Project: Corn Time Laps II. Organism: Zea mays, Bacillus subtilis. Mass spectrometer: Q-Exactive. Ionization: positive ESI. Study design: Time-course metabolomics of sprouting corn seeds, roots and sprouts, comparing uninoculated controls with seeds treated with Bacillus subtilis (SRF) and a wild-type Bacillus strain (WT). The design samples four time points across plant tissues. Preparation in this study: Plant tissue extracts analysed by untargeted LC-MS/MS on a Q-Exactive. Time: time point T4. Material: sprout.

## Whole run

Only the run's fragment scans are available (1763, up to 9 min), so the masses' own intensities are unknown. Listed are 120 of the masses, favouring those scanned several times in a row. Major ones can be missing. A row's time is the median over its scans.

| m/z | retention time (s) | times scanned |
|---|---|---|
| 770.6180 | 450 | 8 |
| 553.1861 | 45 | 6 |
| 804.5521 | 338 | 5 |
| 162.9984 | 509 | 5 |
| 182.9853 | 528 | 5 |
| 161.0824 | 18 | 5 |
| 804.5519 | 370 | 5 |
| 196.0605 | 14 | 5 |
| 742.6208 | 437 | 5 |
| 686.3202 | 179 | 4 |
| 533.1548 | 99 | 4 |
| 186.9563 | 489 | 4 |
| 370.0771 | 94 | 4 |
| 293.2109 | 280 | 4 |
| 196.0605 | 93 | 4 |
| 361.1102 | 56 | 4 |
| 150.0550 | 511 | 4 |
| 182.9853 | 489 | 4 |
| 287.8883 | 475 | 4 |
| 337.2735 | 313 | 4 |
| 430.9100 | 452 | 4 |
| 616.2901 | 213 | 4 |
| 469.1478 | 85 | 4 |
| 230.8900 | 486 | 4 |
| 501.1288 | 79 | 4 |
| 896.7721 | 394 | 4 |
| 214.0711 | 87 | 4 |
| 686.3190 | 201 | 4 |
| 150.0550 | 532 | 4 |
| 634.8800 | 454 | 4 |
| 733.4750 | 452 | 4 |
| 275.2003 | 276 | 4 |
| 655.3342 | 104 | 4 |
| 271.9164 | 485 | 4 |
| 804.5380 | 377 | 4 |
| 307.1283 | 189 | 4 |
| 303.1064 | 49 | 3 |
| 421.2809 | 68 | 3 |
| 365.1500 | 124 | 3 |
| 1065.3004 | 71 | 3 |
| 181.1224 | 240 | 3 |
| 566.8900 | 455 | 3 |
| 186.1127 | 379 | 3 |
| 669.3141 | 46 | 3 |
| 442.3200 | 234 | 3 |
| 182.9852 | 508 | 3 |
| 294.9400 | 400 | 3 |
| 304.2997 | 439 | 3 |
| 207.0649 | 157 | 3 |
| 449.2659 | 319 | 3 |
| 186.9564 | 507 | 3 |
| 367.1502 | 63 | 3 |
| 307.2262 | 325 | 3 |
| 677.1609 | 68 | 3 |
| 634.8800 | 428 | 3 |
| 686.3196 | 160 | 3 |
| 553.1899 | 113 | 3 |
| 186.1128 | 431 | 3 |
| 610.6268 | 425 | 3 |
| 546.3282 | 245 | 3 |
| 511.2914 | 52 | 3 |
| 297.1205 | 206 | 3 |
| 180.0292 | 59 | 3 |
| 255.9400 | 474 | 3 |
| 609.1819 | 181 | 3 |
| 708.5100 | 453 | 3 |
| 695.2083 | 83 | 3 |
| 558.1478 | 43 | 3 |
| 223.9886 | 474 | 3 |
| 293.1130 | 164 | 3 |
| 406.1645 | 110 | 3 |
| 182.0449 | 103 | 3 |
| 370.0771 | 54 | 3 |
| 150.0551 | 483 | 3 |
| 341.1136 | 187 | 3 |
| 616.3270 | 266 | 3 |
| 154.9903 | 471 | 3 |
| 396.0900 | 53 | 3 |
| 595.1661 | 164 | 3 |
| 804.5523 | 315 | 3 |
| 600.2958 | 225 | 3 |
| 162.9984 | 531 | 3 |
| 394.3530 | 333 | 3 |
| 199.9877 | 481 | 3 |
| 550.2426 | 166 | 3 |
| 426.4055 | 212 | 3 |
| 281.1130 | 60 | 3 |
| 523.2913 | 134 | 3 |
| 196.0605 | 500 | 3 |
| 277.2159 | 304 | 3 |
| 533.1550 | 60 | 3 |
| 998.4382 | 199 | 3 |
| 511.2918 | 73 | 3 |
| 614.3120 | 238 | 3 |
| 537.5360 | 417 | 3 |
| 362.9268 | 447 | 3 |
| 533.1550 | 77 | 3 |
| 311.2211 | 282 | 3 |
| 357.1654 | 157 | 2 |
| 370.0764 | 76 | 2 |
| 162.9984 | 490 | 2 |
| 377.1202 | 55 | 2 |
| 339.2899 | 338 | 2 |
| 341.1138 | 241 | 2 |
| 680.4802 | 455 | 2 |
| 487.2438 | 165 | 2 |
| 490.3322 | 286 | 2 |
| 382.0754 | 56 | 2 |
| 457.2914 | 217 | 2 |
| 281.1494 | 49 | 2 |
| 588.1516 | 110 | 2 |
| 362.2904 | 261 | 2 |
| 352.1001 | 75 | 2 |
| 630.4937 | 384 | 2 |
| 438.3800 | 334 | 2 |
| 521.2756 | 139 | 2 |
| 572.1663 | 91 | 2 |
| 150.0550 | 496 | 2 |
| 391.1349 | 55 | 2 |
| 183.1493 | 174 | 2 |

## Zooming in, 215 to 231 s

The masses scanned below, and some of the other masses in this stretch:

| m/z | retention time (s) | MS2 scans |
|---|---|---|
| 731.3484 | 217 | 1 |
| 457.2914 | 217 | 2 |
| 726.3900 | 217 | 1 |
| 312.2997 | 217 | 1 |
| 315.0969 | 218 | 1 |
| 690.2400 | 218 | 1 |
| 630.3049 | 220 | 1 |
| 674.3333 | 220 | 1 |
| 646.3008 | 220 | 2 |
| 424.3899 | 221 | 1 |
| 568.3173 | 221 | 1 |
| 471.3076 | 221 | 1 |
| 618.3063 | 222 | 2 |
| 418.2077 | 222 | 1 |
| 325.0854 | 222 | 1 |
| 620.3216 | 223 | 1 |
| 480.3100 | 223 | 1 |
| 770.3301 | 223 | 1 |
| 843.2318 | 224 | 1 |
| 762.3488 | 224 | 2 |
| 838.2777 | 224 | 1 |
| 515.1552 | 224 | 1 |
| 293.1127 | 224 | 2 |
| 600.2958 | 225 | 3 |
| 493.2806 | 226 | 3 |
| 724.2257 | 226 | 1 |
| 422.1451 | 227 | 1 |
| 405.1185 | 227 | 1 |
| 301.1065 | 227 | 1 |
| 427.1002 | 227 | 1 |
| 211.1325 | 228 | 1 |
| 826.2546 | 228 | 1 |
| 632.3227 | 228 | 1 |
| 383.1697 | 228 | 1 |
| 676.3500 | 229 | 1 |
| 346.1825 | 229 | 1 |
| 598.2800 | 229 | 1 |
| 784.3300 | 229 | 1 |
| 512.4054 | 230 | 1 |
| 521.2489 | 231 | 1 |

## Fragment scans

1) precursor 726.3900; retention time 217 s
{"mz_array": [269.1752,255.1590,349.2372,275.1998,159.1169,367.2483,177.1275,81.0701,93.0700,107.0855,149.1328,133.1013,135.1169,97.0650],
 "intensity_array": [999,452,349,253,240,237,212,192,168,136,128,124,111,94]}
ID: Best ion formula, uncertain: C33H60NO16+. Estimated probability 0.59.
Peaks:
- 81.0701 = C6H9+
- 93.0700 = C7H9+
- 97.0650 = C6H9O+
- 107.0855 = C8H11+
- 133.1013 = C10H13+
- 135.1169 = C10H15+
- 149.1328 = C11H17+
- 159.1169 = C12H15+
- 177.1275 = C12H17O+
- 255.1590 = C14H23O4+
- 269.1752 = C15H25O4+
- 275.1998 = C18H27O2+
- 349.2372 = C21H33O4+
- 367.2483 = C21H35O5+

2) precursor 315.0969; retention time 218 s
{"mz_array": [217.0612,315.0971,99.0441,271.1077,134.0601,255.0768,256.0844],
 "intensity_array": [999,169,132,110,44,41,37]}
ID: Candidate ion formulas, none certain: C16H15N2O5+, score 0.60. The first would be C16H14N2O5 as [M+H]+. If C16H15N2O5+: assigned ions: 271.1077 C15H15N2O3+, 255.0768 C14H11N2O3+, 217.0612 C11H9N2O3+, 134.0601 C8H8NO+, 99.0441 C5H7O2+. Precursor loses CO2 to 271.1077.

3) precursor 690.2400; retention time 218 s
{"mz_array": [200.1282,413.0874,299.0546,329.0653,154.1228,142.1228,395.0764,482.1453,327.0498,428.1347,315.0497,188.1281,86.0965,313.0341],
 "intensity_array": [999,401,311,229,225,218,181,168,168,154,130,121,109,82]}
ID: Candidate ion formulas, none certain: C33H40NO15+, score 0.69. If C33H40NO15+: fragment formulas: 482.1453 C25H24NO9+, 428.1347 C22H22NO8+, 413.0874 C21H17O9+, 395.0764 C21H15O8+, 329.0653 C17H13O7+, 327.0498 C17H11O7+, 315.0497 C16H11O7+, 313.0341 C16H9O7+, 299.0546 C16H11O6+, 200.1282 C10H18NO3+, 188.1281 C9H18NO3+, 154.1228 C9H16NO+.

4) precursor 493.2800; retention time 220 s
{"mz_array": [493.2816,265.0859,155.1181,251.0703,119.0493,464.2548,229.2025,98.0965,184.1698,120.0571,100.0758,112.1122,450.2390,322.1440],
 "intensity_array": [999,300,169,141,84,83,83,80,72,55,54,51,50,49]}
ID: Tentatively O=C1C2c3cc(ccc3OC2c2ccc(O)cc2)C2CC(O)=NCCCN1CCCCNCCCN2 or a related isomer (C28H36N4O4, [M+H]+). Estimated probability 0.52. Class: 2-arylbenzofuran flavonoids.
Peaks:
- 98.0965 = C6H12N+
- 100.0758 = C5H10NO+
- 112.1122 = C7H14N+
- 119.0493 = C8H7O+
- 120.0571 = C8H8O+•
- 155.1181 = C8H15N2O+
- 184.1698 = C11H22NO+
- 229.2025 = C11H25N4O+
- 251.0703 = C16H11O3+
- 265.0859 = C17H13O3+
- 322.1440 = C20H20NO3+ (C8H17N3O lost)
- 450.2390 = C26H32N3O4+ (C2H5N lost)
- 464.2548 = C27H34N3O4+ (CH3N lost)
- 493.2816 = C28H37N4O4+ (precursor)
Ranked candidates for C28H36N4O4 [M+H]+:
- O=C1C2c3cc(ccc3OC2c2ccc(O)cc2)C2CC(O)=NCCCN1CCCCNCCCN2 (0.35)
- O=C1CC2NCCCNCCCCN(CCCN1)C(=O)C=Cc1ccc(O)c(c1)Oc1ccc2cc1 (0.12)
- O=C1CC2NCCCNCCCCN(CCCN1)C(=O)C1c3c(cccc32)OC1c1ccc(O)cc1 (0.11)
- O=C1CC2NCCCCNCCCN(CCCN1)C(=O)C1c3cc2ccc3OC1c1ccc(O)cc1 (0.06)
- something else (0.36)

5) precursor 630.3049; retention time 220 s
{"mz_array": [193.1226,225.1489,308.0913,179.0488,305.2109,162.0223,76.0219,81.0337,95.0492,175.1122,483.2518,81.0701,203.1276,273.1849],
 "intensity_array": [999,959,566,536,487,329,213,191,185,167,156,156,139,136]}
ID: Best ion formula, uncertain: C29H48N3O10S+. Estimated probability 0.81. Class: Carboxylic acids and derivatives.
Peaks:
- 76.0219 = C2H6NS+
- 81.0337 = C5H5O+
- 81.0701 = C6H9+
- 95.0492 = C6H7O+
- 162.0223 = C5H8NO3S+
- 175.1122 = C12H15O+
- 193.1226 = C12H17O2+
- 203.1276 = C10H19O4+
- 225.1489 = C13H21O3+
- 273.1849 = C18H25O2+
- 305.2109 = C19H29O3+
- 483.2518 = C24H39N2O6S+ (C5H9NO4 lost)

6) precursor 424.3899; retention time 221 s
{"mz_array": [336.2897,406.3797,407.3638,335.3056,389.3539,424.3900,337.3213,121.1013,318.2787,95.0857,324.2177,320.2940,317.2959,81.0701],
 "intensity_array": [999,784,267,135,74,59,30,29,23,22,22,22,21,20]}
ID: Likely formula C25H49N3O2 ([M+H]+, ion C25H50N3O2+). Estimated probability 0.89.
Peaks:
- 335.3056 = C21H39N2O+ (C4H11NO lost)
- 336.2897 = C21H38NO2+ (C4H12N2 lost)
- 389.3539 = C25H45N2O+ (H2O + NH3 lost)
- 406.3797 = C25H48N3O+ (H2O lost)
- 407.3638 = C25H47N2O2+ (NH3 lost)
- 424.3900 = C25H50N3O2+ (precursor)

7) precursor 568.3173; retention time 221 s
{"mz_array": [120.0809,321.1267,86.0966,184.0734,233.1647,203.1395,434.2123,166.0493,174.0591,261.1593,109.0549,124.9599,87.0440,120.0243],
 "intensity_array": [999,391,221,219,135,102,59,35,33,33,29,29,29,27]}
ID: Candidate ion formulas, none certain: C35H42N3O4+, score 0.31. Small ions: 120.0809 C8H10N+, 86.0966 C5H12N+.

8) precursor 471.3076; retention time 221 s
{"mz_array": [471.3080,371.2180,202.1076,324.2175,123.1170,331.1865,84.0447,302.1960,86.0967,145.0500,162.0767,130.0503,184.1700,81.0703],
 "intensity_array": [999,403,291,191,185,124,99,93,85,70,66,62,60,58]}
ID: Best ion formula, uncertain: C24H43N2O7+. Estimated probability 0.78.
Peaks:
- 81.0703 = C6H9+
- 84.0447 = C4H6NO+
- 86.0967 = C5H12N+
- 123.1170 = C9H15+
- 130.0503 = C5H8NO3+
- 145.0500 = C6H9O4+
- 162.0767 = C6H12NO4+
- 184.1700 = C11H22NO+
- 202.1076 = C9H16NO4+
- 302.1960 = C15H28NO5+ (C9H15NO2 lost)
- 324.2175 = C18H30NO4+ (C6H13NO3 lost)
- 331.1865 = C15H27N2O6+ (C9H16O lost)
- 371.2180 = C18H31N2O6+ (C6H12O lost)
- 471.3080 = C24H43N2O7+ (precursor)

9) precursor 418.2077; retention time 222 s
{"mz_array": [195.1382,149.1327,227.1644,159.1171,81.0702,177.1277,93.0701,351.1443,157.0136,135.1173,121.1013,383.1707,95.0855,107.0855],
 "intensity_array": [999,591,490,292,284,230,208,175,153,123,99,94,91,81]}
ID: Candidate ion formulas, none certain: C19H32NO9+, score 0.84. The first would be C19H28O9 as [M+NH4]+. If C19H32NO9+: peaks explained: 383.1707 C19H27O8+, 351.1443 C18H23O7+, 227.1644 C13H23O3+, 195.1382 C12H19O2+, 177.1277 C12H17O+, 159.1171 C12H15+, 157.0136 C6H5O5+, 149.1327 C11H17+, 135.1173 C10H15+, 121.1013 C9H13+, 107.0855 C8H11+, 95.0855 C7H11+, 93.0701 C7H9+, 81.0702 C6H9+.

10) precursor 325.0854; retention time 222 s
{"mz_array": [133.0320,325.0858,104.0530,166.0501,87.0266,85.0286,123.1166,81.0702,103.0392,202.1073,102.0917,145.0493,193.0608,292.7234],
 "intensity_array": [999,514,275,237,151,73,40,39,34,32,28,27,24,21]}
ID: Candidate ion formulas, none certain: C14H17N2O5S+, score 0.59. The first would be C14H16N2O5S as [M+H]+. If C14H17N2O5S+: fragment formulas: 166.0501 C8H8NO3+, 133.0320 C5H9O2S+, 104.0530 C4H10NS+, 87.0266 C4H7S+, 85.0286 C4H5O2+.

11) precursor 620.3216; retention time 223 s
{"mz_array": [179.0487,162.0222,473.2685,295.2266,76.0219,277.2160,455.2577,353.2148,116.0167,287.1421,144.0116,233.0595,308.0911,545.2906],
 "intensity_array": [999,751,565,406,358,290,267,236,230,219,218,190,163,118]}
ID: Likely formula C28H49N3O10S ([M+H]+, ion C28H50N3O10S+). Estimated probability 0.83.
Peaks:
- 76.0219 = C2H6NS+
- 116.0167 = C4H6NOS+
- 144.0116 = C5H6NO2S+
- 162.0222 = C5H8NO3S+
- 277.2160 = C18H29O2+
- 295.2266 = C18H31O3+
- 353.2148 = C20H33O3S+
- 455.2577 = C23H39N2O5S+ (C5H11NO5 lost)
- 473.2685 = C23H41N2O6S+ (C5H9NO4 lost)
- 545.2906 = C26H45N2O8S+ (C2H5NO2 lost)
Ranked candidates for C28H49N3O10S [M+H]+:
- CCCCCC(O)C(CC(=O)CCCCCCCCC(=O)O)SCC(NC(=O)CCC(N)C(=O)O)C(=O)NCC(=O)O (in silico) (0.11)
- CCCCCCC(=O)CC(SCC(NC(=O)CCC(N)C(=O)O)C(=O)NCC(=O)O)C(O)CCCCCCCC(=O)O (in silico) (0.03)
- something else (0.86)

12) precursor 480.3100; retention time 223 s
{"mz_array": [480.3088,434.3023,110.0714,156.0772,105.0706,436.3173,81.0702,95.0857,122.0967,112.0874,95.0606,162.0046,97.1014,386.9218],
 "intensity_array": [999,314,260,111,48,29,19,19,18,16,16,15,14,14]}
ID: Small ions: 122.0967 C8H12N+, 110.0714 C5H8N3+, 105.0706 C8H9+, 95.0857 C7H11+, 95.0606 C5H7N2+, 81.0702 C6H9+.

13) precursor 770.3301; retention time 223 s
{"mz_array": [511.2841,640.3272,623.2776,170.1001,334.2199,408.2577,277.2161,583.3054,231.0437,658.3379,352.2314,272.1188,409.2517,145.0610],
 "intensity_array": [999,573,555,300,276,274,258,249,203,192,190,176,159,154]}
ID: Small ions: 145.0610 C5H9N2O3+.

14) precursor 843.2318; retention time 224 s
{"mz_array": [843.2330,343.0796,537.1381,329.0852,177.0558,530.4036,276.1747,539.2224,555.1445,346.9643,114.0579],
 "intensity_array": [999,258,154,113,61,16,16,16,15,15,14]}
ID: Smiglaside C (Not validated), COc1cc(C=CC(=O)OCC2OC(CO)(OC3OC(COC(C)=O)C(OC(C)=O)C(O)C3OC(C)=O)C(OC(=O)C=Cc3ccc(O)c(OC)c3)C2O)ccc1O or a close isomer (C38H44O20, [M+Na]+). Estimated probability 0.93.
Peaks:
- 343.0796 = C16H16NaO7+
- 843.2330 = C38H44NaO20+ (precursor)
Ranked candidates for C38H44O20 [M+Na]+:
- Smiglaside C (Not validated), COc1cc(C=CC(=O)OCC2OC(CO)(OC3OC(COC(C)=O)C(OC(C)=O)C(O)C3OC(C)=O)C(OC(=O)C=Cc3ccc(O)c(OC)c3)C2O)ccc1O (0.41)
- COc1cc(C=CC(=O)OCC2OC(COC(C)=O)(OC3OC(COC(C)=O)C(O)C(O)C3OC(C)=O)C(OC(=O)C=Cc3ccc(O)c(OC)c3)C2O)ccc1O (0.04)
- something else (0.55)

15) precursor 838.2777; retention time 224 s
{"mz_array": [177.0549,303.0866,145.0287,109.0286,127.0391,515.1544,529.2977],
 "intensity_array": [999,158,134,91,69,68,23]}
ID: Appears at about the same time as scan 14, and the two masses fit one molecule, C38H44O20, as [M+Na]+ there and [M+NH4]+ here. Smiglaside C (Not validated), COc1cc(C=CC(=O)OCC2OC(CO)(OC3OC(COC(C)=O)C(OC(C)=O)C(O)C3OC(C)=O)C(OC(=O)C=Cc3ccc(O)c(OC)c3)C2O)ccc1O or a close isomer (C38H44O20, [M+NH4]+). Estimated probability 0.99. Class: Carboxylic acids and derivatives.
Peaks:
- 109.0286 = C6H5O2+
- 127.0391 = C6H7O3+
- 145.0287 = C9H5O2+
- 177.0549 = C10H9O3+
- 303.0866 = C16H15O6+
- 515.1544 = C26H27O11+
Ranked candidates for C38H44O20 [M+NH4]+:
- Smiglaside C (Not validated), COc1cc(C=CC(=O)OCC2OC(CO)(OC3OC(COC(C)=O)C(OC(C)=O)C(O)C3OC(C)=O)C(OC(=O)C=Cc3ccc(O)c(OC)c3)C2O)ccc1O (0.35)
- COc1cc(C=CC(=O)OCC2OC(COC(C)=O)(OC3OC(COC(C)=O)C(O)C(O)C3O)C(OC(=O)C=Cc3ccc(O)c(OC)c3)C2OC(C)=O)ccc1O (0.03)
- something else (0.62)

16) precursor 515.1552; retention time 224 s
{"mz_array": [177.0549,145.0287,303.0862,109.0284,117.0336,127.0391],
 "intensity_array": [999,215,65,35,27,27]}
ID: Best ion formula, uncertain: C26H27O11+. Estimated probability 0.90. Class: Cinnamic acids and derivatives.
Peaks:
- 145.0287 = C9H5O2+
- 177.0549 = C10H9O3+
- 303.0862 = C16H15O6+

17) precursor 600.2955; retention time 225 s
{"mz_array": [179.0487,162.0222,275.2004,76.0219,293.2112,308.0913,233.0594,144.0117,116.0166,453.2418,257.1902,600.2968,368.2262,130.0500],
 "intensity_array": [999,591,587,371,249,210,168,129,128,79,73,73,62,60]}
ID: Best ion formula, uncertain: C28H46N3O9S+. Estimated probability 0.86. Class: Carboxylic acids and derivatives.
Peaks:
- 76.0219 = C2H6NS+
- 116.0166 = C4H6NOS+
- 130.0500 = C5H8NO3+
- 144.0117 = C5H6NO2S+
- 162.0222 = C5H8NO3S+
- 257.1902 = C18H25O+
- 275.2004 = C18H27O2+
- 293.2112 = C18H29O3+
- 453.2418 = C23H37N2O5S+ (C5H9NO4 lost)
- 600.2968 = C28H46N3O9S+ (precursor)

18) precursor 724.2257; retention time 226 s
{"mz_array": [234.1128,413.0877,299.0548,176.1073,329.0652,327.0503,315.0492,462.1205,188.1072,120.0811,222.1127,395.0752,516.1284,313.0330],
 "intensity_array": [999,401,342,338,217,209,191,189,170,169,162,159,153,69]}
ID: Candidate ion formulas, none certain: C36H38NO15+, score 0.17. Small ions: 120.0811 C8H10N+.

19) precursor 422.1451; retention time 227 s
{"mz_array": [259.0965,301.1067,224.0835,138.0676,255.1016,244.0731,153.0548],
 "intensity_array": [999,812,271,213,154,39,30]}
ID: Best ion formula, uncertain: C20H24NO9+. Estimated probability 0.61.
Peaks:
- 138.0676 = C8H10O2+•
- 224.0835 = C15H12O2+•
- 255.1016 = C16H15O3+ (C4H9NO6 lost)
- 259.0965 = C15H15O4+ (C5H9NO5 lost)
- 301.1067 = C17H17O5+ (C3H7NO4 lost)

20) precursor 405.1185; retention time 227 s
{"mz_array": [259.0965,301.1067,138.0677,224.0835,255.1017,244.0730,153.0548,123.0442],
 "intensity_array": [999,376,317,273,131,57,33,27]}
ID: Likely formula C20H20O9 ([M+H]+, ion C20H21O9+). Estimated probability 0.71.
Peaks:
- 138.0677 = C8H10O2+•
- 224.0835 = C15H12O2+•
- 255.1017 = C16H15O3+ (C4H6O6 lost)
- 259.0965 = C15H15O4+ (C5H6O5 lost)
- 301.1067 = C17H17O5+ (C3H4O4 lost)

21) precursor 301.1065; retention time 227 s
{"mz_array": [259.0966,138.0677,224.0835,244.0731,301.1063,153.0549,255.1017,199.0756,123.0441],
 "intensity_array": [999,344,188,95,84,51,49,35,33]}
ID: Ion formula C17H17O5+; adduct and structure open. Estimated probability 0.99.
Peaks:
- 138.0677 = C8H10O2+•
- 153.0549 = C8H9O3+ (C9H8O2 lost)
- 224.0835 = C15H12O2+•
- 255.1017 = C16H15O3+ (CH2O2 lost)
- 259.0966 = C15H15O4+ (C2H2O lost)
- 301.1063 = C17H17O5+ (precursor)

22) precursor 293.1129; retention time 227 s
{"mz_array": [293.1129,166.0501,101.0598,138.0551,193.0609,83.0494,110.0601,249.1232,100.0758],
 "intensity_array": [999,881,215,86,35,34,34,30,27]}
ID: Best formula C14H16N2O5 as [M+H]+; not identified further.
Peaks:
- 101.0598 = C5H9O2+ (C9H8N2O3 lost)
- 138.0551 = C7H8NO2+ (C7H9NO3 lost)
- 166.0501 = C8H8NO3+ (C6H9NO2 lost)
- 193.0609 = C9H9N2O3+ (C5H8O2 lost)
- 293.1129 = C14H17N2O5+ (precursor)

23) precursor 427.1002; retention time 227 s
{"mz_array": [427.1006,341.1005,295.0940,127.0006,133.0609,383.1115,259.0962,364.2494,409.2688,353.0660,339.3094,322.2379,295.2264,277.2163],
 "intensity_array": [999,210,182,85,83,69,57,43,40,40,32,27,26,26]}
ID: Elutes with scan 20, and together they fit one molecule, C20H20O9, as [M+H]+ there and [M+Na]+ here. So this ion is probably C20H20NaO9+.
Peaks:
- 127.0006 = C3H4NaO4+
- 259.0962 = C15H15O4+ (C5H5NaO5 lost)
- 295.0940 = C16H16NaO4+ (C4H4O5 lost)
- 341.1005 = C17H18NaO6+ (C3H2O3 lost)
- 353.0660 = C19H13O7+
- 383.1115 = C19H20NaO7+ (CO2 lost)
- 427.1006 = C20H20NaO9+ (precursor)

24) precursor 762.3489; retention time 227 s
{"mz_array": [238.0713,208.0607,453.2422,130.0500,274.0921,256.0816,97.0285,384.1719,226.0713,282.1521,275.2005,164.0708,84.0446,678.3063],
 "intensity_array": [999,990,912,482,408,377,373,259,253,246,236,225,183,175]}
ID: Small ions: 130.0500 C5H8NO3+, 97.0285 C5H5O2+, 84.0446 C4H6NO+.

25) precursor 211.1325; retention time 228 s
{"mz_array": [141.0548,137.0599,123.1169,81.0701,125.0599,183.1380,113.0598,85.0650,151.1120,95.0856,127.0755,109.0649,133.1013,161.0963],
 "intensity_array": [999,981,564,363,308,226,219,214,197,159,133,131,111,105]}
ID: Best ion formula, uncertain: C12H19O3+. This scan alone may not settle the call. Estimated probability 0.84.
Peaks:
- 81.0701 = C6H9+ (C6H10O3 lost)
- 85.0650 = C5H9O+ (C7H10O2 lost)
- 95.0856 = C7H11+ (C5H8O3 lost)
- 109.0649 = C7H9O+ (C5H10O2 lost)
- 113.0598 = C6H9O2+ (C6H10O lost)
- 123.1169 = C9H15+ (C3H4O3 lost)
- 125.0599 = C7H9O2+ (C5H10O lost)
- 127.0755 = C7H11O2+ (C5H8O lost)
- 133.1013 = C10H13+ (C2H6O3 lost)
- 137.0599 = C8H9O2+ (C4H10O lost)
- 141.0548 = C7H9O3+ (C5H10 lost)
- 151.1120 = C10H15O+ (C2H4O2 lost)
- 161.0963 = C11H13O+
- 183.1380 = C11H19O2+ (CO lost)

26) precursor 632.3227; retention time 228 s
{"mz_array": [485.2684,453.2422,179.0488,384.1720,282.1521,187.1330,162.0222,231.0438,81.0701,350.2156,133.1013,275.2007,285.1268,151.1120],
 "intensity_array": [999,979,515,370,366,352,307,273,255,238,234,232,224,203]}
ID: Likely formula C29H49N3O10S ([M+H]+, ion C29H50N3O10S+). Estimated probability 0.71. Class: Carboxylic acids and derivatives. This scan alone may not settle the call.
Peaks:
- 81.0701 = C6H9+
- 133.1013 = C10H13+
- 151.1120 = C10H15O+
- 162.0222 = C5H8NO3S+
- 187.1330 = C10H19O3+
- 275.2007 = C18H27O2+
- 282.1521 = C15H24NO2S+
- 350.2156 = C20H32NO2S+
- 384.1720 = C18H28N2O5S+•
- 485.2684 = C24H41N2O6S+ (C5H9NO4 lost)

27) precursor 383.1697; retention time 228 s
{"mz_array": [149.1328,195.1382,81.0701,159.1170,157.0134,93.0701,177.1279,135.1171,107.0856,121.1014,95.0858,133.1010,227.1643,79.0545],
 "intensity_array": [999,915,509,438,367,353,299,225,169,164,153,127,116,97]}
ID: Likely formula C19H26O8 ([M+H]+, ion C19H27O8+). Estimated probability 0.78.
Peaks:
- 79.0545 = C6H7+
- 81.0701 = C6H9+
- 93.0701 = C7H9+
- 95.0858 = C7H11+
- 107.0856 = C8H11+
- 121.1014 = C9H13+
- 133.1010 = C10H13+
- 135.1171 = C10H15+
- 149.1328 = C11H17+
- 157.0134 = C6H5O5+
- 159.1170 = C12H15+
- 177.1279 = C12H17O+
- 195.1382 = C12H19O2+ (C7H8O6 lost)
- 227.1643 = C13H23O3+ (C6H4O5 lost)

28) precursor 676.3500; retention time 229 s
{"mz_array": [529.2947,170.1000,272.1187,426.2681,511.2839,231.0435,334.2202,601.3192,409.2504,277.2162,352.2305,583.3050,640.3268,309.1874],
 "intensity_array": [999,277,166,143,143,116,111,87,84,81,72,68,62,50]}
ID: Candidate ion formulas, none certain: C34H55NNaO9S+, score 0.23.

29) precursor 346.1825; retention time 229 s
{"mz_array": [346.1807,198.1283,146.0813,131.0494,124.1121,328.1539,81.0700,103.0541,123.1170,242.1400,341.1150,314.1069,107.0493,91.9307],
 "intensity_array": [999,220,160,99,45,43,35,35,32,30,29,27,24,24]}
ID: Small ions: 146.0813 C6H12NO3+, 124.1121 C8H14N+, 123.1170 C9H15+, 107.0493 C7H7O+, 103.0541 C8H7+, 81.0700 C6H9+.

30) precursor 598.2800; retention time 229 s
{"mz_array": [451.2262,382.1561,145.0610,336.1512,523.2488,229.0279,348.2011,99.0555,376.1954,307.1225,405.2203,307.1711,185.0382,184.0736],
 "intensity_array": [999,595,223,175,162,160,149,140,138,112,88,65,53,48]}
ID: Precursor loses C2H5NO2 to 523.2488. Small ions: 145.0610 C5H9N2O3+, 99.0555 C4H7N2O+.

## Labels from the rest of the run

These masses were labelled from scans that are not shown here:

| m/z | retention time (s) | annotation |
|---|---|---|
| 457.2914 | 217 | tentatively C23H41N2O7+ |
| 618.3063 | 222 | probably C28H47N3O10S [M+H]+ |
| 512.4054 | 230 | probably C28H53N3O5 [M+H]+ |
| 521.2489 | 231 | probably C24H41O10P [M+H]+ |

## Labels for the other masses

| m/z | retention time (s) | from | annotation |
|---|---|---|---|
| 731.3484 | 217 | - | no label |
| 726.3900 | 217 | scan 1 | tentatively C33H60NO16+ |
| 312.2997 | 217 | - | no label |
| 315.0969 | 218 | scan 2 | no label |
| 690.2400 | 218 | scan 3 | no label |
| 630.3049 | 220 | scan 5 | tentatively C29H48N3O10S+ |
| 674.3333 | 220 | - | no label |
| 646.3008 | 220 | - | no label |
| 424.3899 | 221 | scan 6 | probably C25H49N3O2 [M+H]+ |
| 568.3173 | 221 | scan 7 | no label |
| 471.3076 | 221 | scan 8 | tentatively C24H43N2O7+ |
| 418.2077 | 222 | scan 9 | no label |
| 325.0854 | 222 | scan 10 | no label |
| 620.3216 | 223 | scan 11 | probably C28H49N3O10S [M+H]+ |
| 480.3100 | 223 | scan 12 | no label |
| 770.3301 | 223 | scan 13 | no label |
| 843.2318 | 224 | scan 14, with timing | probably [M+Na]+ of the molecule that gives 838.2777 (Smiglaside C (Not validated) or an isomer) |
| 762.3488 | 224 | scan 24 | no label |
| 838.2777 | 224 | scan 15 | Smiglaside C (Not validated) or an isomer, C38H44O20 [M+NH4]+ |
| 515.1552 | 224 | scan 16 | tentatively C26H27O11+ |
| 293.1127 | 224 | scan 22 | probably C14H16N2O5 [M+H]+ |
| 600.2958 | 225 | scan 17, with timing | probably [M+H-H2O]+ of the molecule that gives 618.3063 (C28H47N3O10S) |
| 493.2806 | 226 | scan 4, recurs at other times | tentatively O=C1C2c3cc(ccc3OC2c2ccc(O)cc2)C2CC(O)=NCCCN1CCCCNCCCN2 or an isomer, C28H36N4O4 [M+H]+ (perhaps background, or a peak's tail) |
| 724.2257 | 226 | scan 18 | no label |
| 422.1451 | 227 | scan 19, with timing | probably [M+NH4]+ of the molecule that gives 405.1185 (C20H20O9) |
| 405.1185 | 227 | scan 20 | probably C20H20O9 [M+H]+ |
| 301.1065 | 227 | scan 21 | C17H17O5+ |
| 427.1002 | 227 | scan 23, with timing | probably [M+Na]+ of the molecule that gives 405.1185 (C20H20O9) |
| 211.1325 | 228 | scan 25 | tentatively C12H19O3+ |
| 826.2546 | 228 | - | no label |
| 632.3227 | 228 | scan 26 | probably C29H49N3O10S [M+H]+ |
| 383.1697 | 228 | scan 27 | probably C19H26O8 [M+H]+ |
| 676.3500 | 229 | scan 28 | no label |
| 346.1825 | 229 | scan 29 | no label |
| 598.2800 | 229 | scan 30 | no label |
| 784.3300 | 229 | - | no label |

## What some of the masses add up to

- At 222 s, 2 masses probably come from one molecule, C28H47N3O10S: 618.3063 [M+H]+ and 600.2958 [M+H-H2O]+.
- At 224 s, 2 masses probably come from one molecule, Smiglaside C (Not validated) or an isomer (C38H44O20): 838.2777 [M+NH4]+ and 843.2318 [M+Na]+.
- At 227 s, 3 masses probably come from one molecule, C20H20O9: 405.1185 [M+H]+, 427.1002 [M+Na]+ and 422.1451 [M+NH4]+.